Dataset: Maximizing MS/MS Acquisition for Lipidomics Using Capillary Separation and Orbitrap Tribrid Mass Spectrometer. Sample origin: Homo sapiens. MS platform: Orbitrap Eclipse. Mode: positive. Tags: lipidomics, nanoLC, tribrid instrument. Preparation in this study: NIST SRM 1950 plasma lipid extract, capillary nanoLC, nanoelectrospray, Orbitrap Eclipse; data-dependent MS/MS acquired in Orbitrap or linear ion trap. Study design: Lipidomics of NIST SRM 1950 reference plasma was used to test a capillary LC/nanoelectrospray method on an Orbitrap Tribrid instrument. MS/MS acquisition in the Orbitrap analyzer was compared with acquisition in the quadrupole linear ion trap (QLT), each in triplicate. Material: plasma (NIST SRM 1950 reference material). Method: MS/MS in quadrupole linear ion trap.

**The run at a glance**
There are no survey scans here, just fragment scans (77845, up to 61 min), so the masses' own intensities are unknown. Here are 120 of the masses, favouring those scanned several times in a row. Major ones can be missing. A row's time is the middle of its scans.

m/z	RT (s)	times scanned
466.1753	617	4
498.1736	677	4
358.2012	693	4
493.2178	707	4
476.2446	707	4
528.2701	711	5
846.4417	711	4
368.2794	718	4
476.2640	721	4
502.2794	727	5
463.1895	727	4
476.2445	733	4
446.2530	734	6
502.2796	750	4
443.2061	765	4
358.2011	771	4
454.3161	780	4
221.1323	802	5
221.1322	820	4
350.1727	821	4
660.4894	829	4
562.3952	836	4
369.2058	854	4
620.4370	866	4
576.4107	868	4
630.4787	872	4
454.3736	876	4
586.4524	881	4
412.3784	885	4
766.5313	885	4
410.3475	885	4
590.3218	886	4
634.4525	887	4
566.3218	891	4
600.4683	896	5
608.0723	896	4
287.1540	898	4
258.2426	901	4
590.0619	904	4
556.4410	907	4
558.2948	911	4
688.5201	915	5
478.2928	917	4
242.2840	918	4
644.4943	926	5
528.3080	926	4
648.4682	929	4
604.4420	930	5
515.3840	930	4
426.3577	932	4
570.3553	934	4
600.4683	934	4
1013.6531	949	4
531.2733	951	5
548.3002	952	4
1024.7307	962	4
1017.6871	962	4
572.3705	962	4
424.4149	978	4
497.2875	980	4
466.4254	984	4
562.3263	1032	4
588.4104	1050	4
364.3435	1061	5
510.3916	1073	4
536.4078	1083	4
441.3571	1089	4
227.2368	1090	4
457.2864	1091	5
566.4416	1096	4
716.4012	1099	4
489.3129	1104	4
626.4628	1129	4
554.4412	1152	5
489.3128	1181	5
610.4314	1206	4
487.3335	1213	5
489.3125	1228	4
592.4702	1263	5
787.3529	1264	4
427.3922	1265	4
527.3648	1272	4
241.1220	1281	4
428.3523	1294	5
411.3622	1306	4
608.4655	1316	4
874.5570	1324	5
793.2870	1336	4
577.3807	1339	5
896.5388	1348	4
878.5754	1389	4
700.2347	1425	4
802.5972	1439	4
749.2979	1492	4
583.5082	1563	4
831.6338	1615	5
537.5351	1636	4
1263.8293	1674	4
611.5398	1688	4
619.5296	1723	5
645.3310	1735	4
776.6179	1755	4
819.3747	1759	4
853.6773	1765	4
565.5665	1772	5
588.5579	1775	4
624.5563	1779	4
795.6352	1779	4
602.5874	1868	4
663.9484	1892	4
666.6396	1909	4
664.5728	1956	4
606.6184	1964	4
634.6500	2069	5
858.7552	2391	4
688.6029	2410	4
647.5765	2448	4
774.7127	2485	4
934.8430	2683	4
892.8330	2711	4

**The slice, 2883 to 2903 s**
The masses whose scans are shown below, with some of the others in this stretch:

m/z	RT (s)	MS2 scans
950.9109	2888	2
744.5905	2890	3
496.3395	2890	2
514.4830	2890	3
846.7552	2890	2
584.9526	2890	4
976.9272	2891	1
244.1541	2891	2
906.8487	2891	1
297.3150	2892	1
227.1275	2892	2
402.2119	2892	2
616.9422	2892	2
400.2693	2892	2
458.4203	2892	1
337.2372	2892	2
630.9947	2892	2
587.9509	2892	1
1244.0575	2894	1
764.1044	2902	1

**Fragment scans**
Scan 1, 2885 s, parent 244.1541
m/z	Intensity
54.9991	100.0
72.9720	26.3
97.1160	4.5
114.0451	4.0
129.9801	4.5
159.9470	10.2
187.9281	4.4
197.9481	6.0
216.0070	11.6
Tentative composition C12H22NO4+. This scan alone may not settle the call. Much of the strong signal is not assigned to this ion.

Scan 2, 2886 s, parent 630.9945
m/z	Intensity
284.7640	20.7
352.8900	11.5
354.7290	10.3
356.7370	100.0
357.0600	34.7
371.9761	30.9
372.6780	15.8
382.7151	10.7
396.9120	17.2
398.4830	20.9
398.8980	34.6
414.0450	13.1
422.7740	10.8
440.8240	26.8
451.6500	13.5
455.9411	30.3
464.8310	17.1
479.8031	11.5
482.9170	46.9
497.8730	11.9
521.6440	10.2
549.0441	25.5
Reads as inorganic or metal-containing ion.

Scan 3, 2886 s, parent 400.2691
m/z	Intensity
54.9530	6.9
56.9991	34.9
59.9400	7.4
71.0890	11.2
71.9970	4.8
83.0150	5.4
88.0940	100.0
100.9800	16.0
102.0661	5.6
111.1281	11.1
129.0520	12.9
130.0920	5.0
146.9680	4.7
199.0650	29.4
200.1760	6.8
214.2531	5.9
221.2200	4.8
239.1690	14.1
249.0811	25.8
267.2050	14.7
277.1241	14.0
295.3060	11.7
Tentative composition C21H38NO6+. Much of the strong signal is not assigned to this ion.

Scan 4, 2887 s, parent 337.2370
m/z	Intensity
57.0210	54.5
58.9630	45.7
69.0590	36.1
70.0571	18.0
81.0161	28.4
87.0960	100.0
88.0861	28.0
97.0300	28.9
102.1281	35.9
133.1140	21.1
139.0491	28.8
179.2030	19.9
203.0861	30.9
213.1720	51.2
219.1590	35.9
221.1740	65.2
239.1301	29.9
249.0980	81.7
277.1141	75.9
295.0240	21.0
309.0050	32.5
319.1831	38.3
Tentative composition C20H33O4+. Much of the strong signal is not assigned to this ion.

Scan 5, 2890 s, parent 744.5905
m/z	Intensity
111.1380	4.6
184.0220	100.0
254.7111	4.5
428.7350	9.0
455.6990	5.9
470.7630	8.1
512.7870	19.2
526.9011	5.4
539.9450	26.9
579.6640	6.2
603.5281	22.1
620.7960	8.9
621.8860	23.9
Tentative composition C42H83NO7P+. This scan alone may not settle the call. Much of the strong signal is not assigned to this ion.

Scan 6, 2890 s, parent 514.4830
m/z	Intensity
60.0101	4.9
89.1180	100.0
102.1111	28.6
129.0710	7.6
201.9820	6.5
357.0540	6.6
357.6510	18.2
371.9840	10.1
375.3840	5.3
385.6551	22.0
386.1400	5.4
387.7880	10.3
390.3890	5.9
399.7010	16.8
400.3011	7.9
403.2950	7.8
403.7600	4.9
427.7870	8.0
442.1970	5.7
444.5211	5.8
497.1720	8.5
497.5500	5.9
Tentative composition C31H64NO4+. This scan alone may not settle the call. Much of the strong signal is not assigned to this ion.

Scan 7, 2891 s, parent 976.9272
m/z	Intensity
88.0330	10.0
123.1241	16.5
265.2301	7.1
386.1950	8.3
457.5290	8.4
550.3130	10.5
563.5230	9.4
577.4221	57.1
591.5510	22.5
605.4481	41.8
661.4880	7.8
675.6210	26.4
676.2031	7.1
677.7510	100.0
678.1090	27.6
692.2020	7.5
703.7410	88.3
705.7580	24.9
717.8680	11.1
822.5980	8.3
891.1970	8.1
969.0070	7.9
Tentative composition C62H122NO6+.

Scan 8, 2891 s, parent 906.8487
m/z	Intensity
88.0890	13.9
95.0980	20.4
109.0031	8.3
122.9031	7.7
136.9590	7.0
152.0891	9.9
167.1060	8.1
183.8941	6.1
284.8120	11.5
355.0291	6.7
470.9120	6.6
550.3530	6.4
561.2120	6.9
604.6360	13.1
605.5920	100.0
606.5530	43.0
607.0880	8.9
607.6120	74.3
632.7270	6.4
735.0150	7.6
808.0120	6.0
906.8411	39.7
Tentative composition C57H112NO6+.

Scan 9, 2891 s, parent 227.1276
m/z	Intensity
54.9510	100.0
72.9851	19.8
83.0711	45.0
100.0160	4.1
The ion is C12H19O4+. This scan alone may not settle the call. Much of the strong signal is not assigned to this ion.

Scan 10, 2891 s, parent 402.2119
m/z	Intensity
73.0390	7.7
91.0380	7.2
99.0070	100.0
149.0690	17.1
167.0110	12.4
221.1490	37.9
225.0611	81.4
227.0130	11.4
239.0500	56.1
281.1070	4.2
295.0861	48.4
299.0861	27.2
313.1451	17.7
Reads as siloxane background ion. This scan alone may not settle the call.

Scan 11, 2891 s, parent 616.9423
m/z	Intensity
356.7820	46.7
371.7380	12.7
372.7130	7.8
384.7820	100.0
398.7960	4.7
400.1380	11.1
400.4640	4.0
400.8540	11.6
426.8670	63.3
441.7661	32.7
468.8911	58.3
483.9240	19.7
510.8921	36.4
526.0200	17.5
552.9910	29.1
Reads as inorganic or metal-containing ion.

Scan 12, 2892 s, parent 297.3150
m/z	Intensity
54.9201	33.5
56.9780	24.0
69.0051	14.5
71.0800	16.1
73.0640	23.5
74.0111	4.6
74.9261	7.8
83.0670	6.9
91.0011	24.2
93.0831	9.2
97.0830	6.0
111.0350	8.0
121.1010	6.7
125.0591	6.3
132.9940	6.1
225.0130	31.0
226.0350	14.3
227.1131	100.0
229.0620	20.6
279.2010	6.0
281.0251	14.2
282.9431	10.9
No confident match or formula.

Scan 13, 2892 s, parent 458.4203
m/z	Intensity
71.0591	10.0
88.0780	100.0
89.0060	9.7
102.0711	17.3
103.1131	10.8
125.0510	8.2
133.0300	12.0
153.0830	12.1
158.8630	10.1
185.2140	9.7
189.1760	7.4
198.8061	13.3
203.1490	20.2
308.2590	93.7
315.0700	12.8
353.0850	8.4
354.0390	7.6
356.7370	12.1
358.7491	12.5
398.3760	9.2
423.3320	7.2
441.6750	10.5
Tentative composition C27H56NO4+. Much of the strong signal is not assigned to this ion.

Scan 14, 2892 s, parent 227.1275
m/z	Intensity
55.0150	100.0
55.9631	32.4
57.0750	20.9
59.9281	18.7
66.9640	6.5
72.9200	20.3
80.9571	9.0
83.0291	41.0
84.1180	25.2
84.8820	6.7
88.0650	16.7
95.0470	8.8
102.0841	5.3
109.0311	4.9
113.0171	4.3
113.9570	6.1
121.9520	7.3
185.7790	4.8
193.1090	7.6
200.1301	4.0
The ion is C12H19O4+. This scan alone may not settle the call. Much of the strong signal is not assigned to this ion.

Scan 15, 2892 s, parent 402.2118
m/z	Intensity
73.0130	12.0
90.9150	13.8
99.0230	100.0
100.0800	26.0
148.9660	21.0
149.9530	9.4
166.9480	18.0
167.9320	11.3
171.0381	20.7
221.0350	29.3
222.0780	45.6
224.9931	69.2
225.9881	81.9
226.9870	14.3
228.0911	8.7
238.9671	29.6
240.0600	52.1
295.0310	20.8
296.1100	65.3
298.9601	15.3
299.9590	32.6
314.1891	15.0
Reads as siloxane background ion. This scan alone may not settle the call.

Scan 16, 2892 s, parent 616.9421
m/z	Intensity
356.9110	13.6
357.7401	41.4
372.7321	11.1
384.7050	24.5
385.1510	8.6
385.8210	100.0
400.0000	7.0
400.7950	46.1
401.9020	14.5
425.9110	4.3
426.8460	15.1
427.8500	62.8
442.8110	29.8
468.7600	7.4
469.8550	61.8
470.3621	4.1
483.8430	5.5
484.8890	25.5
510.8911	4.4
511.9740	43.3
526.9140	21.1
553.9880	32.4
Reads as inorganic or metal-containing ion.

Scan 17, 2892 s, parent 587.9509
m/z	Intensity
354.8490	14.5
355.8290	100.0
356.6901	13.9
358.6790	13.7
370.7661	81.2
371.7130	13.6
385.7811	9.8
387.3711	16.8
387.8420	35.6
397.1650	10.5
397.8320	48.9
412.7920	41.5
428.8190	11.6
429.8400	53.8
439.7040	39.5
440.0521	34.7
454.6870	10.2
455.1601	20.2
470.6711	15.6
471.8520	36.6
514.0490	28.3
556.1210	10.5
Reads as inorganic or metal-containing ion.

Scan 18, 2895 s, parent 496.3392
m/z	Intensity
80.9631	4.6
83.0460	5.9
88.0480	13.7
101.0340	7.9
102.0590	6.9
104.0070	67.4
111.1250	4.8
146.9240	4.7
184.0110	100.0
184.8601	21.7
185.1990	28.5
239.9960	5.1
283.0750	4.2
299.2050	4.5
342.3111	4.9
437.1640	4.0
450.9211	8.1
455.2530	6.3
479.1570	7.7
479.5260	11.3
The ion is C24H51NO7P+. This scan alone may not settle the call. Much of the strong signal is not assigned to this ion.

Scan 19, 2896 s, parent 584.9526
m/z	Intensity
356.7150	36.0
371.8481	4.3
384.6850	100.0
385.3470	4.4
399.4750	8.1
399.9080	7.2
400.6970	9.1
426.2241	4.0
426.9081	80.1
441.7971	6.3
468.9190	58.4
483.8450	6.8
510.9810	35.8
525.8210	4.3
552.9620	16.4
Reads as inorganic or metal-containing ion.

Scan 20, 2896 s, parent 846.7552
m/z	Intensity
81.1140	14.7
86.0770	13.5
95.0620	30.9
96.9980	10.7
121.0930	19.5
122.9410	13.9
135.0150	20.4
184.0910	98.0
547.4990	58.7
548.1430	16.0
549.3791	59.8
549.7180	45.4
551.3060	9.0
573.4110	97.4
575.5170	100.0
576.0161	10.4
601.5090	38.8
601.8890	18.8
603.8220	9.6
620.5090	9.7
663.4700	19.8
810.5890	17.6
Tentative composition C53H100NO6+. Much of the strong signal is not assigned to this ion.

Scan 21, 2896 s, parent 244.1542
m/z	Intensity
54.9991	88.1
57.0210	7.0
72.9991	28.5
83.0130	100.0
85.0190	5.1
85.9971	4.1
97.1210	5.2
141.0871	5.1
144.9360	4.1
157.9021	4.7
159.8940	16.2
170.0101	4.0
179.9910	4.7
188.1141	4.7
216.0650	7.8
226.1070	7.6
Tentative composition C12H22NO4+. Much of the strong signal is not assigned to this ion.

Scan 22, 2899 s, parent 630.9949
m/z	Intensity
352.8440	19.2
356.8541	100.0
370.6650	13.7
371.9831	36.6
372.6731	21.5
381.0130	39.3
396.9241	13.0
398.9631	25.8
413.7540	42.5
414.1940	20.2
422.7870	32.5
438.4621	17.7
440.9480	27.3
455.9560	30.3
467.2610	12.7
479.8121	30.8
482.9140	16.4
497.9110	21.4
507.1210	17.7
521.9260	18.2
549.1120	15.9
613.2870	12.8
Reads as inorganic or metal-containing ion.

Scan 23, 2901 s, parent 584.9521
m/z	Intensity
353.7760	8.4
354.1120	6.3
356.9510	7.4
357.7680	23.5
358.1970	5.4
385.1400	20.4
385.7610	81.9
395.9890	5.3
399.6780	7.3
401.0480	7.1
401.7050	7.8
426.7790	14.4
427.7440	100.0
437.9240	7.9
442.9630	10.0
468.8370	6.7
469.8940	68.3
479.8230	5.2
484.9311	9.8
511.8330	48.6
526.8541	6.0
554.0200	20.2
Reads as inorganic or metal-containing ion.

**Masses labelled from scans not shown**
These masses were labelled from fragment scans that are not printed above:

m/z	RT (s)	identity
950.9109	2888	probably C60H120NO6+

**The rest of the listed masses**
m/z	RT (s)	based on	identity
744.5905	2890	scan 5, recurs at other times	tentatively C42H83NO7P+ (the spectrum may be mixed) (perhaps background, or a peak's tail)
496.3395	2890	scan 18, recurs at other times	probably C24H51NO7P+ (the spectrum may be mixed) (perhaps background, or a peak's tail)
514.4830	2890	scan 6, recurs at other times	tentatively C31H64NO4+ (the spectrum may be mixed) (perhaps background, or a peak's tail)
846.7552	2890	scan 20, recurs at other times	tentatively C53H100NO6+ (the spectrum may be mixed) (perhaps background, or a peak's tail)
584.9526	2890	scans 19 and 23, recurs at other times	probably an inorganic or metal-containing ion (perhaps background, or a peak's tail)
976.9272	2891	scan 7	tentatively C62H122NO6+
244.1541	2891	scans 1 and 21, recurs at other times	tentatively C12H22NO4+ (the spectrum may be mixed) (perhaps background, or a peak's tail)
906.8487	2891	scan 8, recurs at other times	tentatively C57H112NO6+ (perhaps background, or a peak's tail)
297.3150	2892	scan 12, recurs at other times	unknown (perhaps background, or a peak's tail)
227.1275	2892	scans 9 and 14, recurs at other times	probably C12H19O4+ (the spectrum may be mixed) (perhaps background, or a peak's tail)
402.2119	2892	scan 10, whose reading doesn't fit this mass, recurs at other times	unknown (perhaps background, or a peak's tail)
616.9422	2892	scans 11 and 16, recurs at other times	probably an inorganic or metal-containing ion (perhaps background, or a peak's tail)
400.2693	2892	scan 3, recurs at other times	tentatively C21H38NO6+ (the spectrum may be mixed) (perhaps background, or a peak's tail)
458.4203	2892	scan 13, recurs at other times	tentatively C27H56NO4+ (the spectrum may be mixed) (perhaps background, or a peak's tail)
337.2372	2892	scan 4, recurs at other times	tentatively C20H33O4+ (the spectrum may be mixed) (perhaps background, or a peak's tail)
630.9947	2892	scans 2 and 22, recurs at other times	probably an inorganic or metal-containing ion (perhaps background, or a peak's tail)
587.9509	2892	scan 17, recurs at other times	probably an inorganic or metal-containing ion (perhaps background, or a peak's tail)
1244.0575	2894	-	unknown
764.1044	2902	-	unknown